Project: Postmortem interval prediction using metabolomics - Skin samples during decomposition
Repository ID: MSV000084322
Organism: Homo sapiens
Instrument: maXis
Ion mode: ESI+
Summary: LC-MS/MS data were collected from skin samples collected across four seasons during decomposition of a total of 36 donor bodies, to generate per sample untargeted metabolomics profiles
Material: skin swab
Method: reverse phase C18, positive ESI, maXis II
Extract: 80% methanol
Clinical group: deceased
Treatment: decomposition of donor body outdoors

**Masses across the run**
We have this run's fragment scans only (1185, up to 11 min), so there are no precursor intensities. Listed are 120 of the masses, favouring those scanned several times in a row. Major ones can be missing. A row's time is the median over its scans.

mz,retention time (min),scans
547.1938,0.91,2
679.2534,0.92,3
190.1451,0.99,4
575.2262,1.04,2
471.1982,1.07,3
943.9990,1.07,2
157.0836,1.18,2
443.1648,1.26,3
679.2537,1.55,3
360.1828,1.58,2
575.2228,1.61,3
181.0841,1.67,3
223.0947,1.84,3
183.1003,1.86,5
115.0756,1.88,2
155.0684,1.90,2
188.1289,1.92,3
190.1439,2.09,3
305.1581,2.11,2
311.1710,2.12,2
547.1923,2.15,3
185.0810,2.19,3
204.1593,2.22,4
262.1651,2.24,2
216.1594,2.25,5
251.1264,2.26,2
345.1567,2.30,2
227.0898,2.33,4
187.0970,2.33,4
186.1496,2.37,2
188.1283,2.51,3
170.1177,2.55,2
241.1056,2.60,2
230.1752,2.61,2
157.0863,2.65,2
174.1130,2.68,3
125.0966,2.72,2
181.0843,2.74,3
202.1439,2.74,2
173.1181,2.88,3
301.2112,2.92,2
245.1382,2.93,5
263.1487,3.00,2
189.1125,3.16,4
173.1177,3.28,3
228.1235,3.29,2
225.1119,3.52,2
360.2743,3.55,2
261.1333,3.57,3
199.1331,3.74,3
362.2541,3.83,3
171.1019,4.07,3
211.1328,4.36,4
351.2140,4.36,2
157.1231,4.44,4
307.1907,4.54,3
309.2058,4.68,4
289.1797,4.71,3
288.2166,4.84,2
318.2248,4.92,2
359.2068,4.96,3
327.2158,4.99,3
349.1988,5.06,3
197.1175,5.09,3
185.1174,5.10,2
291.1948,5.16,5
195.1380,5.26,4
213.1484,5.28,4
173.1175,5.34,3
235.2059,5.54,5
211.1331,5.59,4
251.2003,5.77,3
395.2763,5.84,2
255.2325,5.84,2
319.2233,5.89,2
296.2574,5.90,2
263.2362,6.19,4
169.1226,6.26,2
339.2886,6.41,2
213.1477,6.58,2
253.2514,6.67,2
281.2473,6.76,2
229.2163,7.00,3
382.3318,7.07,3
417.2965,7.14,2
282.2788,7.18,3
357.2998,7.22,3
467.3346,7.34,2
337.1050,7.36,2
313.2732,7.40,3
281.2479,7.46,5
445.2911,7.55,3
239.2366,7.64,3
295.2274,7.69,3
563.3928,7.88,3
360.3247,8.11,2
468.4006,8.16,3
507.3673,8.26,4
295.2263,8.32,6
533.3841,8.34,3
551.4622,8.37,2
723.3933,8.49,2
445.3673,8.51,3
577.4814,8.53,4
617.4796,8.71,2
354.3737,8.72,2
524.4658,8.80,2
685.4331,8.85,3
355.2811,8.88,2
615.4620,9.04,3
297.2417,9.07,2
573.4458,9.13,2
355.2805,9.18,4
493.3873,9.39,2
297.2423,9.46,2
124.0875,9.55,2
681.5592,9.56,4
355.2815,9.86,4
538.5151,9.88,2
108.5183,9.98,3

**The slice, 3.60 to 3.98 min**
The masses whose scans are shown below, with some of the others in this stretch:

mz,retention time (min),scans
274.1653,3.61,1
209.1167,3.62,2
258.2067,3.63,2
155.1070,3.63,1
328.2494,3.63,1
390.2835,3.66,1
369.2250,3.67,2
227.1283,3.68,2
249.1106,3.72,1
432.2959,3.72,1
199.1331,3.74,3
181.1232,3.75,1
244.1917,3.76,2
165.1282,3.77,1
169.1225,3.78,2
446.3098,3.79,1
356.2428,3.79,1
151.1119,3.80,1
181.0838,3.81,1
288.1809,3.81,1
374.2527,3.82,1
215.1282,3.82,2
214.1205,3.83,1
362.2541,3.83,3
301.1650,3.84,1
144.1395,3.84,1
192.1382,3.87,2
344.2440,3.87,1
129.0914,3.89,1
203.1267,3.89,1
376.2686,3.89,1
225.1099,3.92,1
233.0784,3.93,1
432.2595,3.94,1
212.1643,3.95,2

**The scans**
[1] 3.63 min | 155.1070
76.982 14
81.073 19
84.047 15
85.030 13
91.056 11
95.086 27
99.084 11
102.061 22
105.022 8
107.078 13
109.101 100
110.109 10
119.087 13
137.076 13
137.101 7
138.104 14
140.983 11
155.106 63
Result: Ion formula C9H15O2+; adduct and structure open. (p = 0.97).
Peaks:
m/z 85.030 C4H5O2+ loss of C5H10
m/z 95.086 C7H11+ loss of C2H4O2
m/z 109.101 C8H13+ loss of CH2O2
m/z 119.087 C9H11+ loss of 2 H2O
m/z 155.106 C9H15O2+ precursor
Possible structures for C9H14O2 [M+H]+ (probability):
(2-Hydroxymethyl-cyclohexyl)-acetic acid lactone, O=C1CC2CCCCC2CO1 (0.06)
Boschnialactone, CC1CCC2CC(=O)OCC12 (0.04)
other (0.90)

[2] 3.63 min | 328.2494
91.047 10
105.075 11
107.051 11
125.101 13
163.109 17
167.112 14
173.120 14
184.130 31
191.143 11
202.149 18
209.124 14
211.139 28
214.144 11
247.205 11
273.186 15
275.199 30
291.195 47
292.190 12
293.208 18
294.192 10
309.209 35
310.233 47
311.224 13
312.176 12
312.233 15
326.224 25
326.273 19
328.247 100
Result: Best ion formula, uncertain: C18H34NO4+. This scan alone may not settle the call. Some main peaks are unassigned, so the spectrum may be mixed.

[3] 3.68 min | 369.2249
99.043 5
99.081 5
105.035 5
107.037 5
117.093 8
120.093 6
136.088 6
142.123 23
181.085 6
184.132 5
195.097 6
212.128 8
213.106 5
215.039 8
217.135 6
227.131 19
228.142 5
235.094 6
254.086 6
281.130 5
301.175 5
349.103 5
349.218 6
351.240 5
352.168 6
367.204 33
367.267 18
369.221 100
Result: Losses from the precursor: HF to 349.218. Fragments with one fitting formula: 117.093 C6H13O2+.

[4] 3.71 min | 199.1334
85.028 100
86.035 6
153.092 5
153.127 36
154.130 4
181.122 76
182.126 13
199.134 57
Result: Ion formula C11H19O3+; adduct and structure open. (p = 0.99).
Peaks:
m/z 85.028 C4H5O2+
m/z 153.092 C9H13O2+ loss of C2H6O
m/z 153.127 C10H17O+ loss of CH2O2
m/z 181.122 C11H17O2+ loss of H2O
m/z 199.134 C11H19O3+ precursor

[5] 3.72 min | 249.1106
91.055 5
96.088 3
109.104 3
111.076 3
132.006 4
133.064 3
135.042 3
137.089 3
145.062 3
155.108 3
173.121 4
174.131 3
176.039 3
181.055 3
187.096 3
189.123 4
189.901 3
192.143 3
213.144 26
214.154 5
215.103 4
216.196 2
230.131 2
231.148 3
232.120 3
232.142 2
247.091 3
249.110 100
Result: Ion formula C12H18NaO4+; adduct and structure open. This ion alone may not settle the call.

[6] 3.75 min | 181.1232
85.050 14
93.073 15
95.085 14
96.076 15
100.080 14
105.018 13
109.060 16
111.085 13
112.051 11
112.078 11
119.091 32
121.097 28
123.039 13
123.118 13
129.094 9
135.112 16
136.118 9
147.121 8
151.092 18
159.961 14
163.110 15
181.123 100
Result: Best ion formula, uncertain: C11H17O2+. This scan alone may not settle the call.

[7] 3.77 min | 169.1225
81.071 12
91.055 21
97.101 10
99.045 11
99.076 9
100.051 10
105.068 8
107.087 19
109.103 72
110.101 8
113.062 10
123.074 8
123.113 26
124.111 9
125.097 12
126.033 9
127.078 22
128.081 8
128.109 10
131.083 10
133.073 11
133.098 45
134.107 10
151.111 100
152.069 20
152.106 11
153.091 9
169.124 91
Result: Ion C10H17O2+, likely [M+H]+ of C10H16O2; structure open. (p = 0.90).
Peaks:
m/z 81.071 C6H9+ loss of C4H8O2
m/z 91.055 C7H7+
m/z 97.101 C7H13+ loss of C3H4O2
m/z 99.045 C5H7O2+ loss of C5H10
m/z 105.068 C8H9+
m/z 107.087 C8H11+ loss of C2H6O2
m/z 109.103 C8H13+ loss of C2H4O2
m/z 125.097 C8H13O+ loss of C2H4O
m/z 151.111 C10H15O+ loss of H2O
m/z 153.091 C9H13O2+ loss of CH4
m/z 169.124 C10H17O2+ precursor
Possible structures for C10H16O2 [M+H]+ (probability):
UNII-X12NB2ST6R, CCC=CCCC1CCC(=O)O1 (0.23)
5-hex-4-enyloxolan-2-one, CC=CCCCC1CCC(=O)O1 (0.16)
other (0.61)

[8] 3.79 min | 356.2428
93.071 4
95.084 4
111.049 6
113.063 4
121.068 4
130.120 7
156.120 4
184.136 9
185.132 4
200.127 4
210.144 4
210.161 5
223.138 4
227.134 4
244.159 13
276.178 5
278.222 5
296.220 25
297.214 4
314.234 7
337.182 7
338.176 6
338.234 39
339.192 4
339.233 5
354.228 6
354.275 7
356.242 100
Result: Losses from the precursor: H2O to 338.234, C2H2O to 314.234. Fragments with one fitting formula: 93.071 C7H9+.

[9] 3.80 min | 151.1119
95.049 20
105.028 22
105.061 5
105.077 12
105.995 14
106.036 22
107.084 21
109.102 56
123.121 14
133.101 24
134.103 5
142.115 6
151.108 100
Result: Losses from the precursor: C2H2O to 109.102, C4H8 to 95.049. Fragments with one fitting formula: 109.102 C8H13+.

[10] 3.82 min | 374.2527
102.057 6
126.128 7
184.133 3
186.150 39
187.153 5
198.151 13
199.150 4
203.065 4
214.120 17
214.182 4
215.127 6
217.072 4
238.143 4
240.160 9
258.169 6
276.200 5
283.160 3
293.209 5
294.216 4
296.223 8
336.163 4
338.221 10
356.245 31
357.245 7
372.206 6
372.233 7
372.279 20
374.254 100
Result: Losses from the precursor: H2O to 356.245. Fragments with one fitting formula: 126.128 C8H16N+.

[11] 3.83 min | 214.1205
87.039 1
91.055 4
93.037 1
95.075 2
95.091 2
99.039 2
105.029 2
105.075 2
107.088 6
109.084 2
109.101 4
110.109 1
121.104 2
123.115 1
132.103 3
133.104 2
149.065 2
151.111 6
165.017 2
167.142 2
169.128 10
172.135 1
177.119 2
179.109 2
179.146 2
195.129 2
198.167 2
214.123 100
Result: Ion formula C12H17NNaO+; adduct and structure open. This ion alone may not settle the call.

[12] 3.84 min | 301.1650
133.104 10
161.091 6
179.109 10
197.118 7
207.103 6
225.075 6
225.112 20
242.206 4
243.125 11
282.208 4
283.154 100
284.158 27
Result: Losses from the precursor: H2O to 283.154.

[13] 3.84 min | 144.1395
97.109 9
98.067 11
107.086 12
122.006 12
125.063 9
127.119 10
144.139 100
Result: Best ion formula, uncertain: C8H18NO+. This scan alone may not settle the call.

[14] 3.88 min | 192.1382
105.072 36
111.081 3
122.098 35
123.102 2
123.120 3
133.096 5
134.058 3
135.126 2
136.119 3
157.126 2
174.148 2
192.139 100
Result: Ion C12H18NO+, likely [M+H]+ of C12H17NO; structure open. (p = 0.97).
Peaks:
m/z 105.072 C8H9+ loss of C4H9NO
m/z 111.081 C7H11O+ loss of C5H7N
m/z 122.098 C8H12N+ loss of C4H6O
m/z 192.139 C12H18NO+ precursor
Possible structures for C12H17NO [M+H]+ (probability):
N-Phenethylisobutyramide, CC(C)C(=O)NCCc1ccccc1 (0.24)
C4 0 N-Acyl 2-phenylethylamine, CCCC(=O)NCCc1ccccc1 (0.13)
other (0.63)

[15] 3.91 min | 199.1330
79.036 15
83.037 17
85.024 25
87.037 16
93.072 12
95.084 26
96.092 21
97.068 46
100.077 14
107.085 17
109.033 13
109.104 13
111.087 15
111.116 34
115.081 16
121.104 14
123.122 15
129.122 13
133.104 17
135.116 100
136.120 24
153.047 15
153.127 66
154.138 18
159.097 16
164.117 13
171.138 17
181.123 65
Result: Ion formula C11H19O3+; adduct and structure open. Some main peaks are unassigned, so the spectrum may be mixed.

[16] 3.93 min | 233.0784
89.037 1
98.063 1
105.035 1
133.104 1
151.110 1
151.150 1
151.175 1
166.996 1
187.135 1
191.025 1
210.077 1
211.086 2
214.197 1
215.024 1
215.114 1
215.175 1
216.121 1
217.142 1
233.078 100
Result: Best ion formula, uncertain: C11H14NaO4+. This ion alone may not settle the call.

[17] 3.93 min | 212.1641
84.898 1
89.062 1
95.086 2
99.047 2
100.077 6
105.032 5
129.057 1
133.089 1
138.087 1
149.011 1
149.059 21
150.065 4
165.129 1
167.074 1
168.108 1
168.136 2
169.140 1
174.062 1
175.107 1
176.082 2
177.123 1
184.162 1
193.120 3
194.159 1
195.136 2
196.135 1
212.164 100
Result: Best ion formula, uncertain: C12H22NO2+.

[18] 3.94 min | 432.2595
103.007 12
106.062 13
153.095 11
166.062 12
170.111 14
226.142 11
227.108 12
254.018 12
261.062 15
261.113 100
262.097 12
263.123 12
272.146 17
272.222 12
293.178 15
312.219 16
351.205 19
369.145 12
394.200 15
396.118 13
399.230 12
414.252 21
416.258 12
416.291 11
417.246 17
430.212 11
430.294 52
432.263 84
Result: Best ion formula, uncertain: C21H38NO8+. This ion alone may not settle the call.

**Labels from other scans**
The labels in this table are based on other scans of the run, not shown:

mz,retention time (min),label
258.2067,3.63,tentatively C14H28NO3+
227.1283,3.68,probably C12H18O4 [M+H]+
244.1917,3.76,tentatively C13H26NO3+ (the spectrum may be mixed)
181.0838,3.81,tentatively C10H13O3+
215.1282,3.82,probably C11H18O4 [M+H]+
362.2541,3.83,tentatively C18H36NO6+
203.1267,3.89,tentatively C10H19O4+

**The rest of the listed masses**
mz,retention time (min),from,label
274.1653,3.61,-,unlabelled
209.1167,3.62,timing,probably [M+H-H2O]+ of the molecule that gives 227.1283 (C12H18O4)
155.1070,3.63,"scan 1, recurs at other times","C9H15O2+ (perhaps background, or a peak's tail)"
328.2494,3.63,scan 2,tentatively C18H34NO4+ (the spectrum may be mixed)
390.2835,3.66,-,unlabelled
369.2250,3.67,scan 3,unlabelled
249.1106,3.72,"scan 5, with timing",probably [M+Na]+ of the molecule that gives 227.1283 (C12H18O4)
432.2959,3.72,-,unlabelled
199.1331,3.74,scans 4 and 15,C11H19O3+
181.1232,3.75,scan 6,tentatively C11H17O2+
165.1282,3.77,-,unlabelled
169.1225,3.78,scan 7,probably C10H16O2 [M+H]+
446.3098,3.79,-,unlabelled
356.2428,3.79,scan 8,unlabelled
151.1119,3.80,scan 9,unlabelled
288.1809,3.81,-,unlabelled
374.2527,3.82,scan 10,unlabelled
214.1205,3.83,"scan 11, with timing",probably [M+Na]+ of the molecule that gives 192.1382 (C12H17NO)
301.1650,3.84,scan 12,unlabelled
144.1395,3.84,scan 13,tentatively C8H18NO+
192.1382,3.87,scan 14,probably C12H17NO [M+H]+
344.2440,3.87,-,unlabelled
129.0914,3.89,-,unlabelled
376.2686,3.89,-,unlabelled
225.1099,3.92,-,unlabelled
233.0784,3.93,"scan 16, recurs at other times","tentatively C11H14NaO4+ (perhaps background, or a peak's tail)"
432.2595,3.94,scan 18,tentatively C21H38NO8+
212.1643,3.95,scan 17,tentatively C12H22NO2+

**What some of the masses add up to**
- At 3.68 min, 3 masses probably come from one molecule, C12H18O4: 227.1283 [M+H]+, 249.1106 [M+Na]+ and 209.1167 [M+H-H2O]+.
- At 3.87 min, 2 masses probably come from one molecule, C12H17NO: 192.1382 [M+H]+ and 214.1205 [M+Na]+.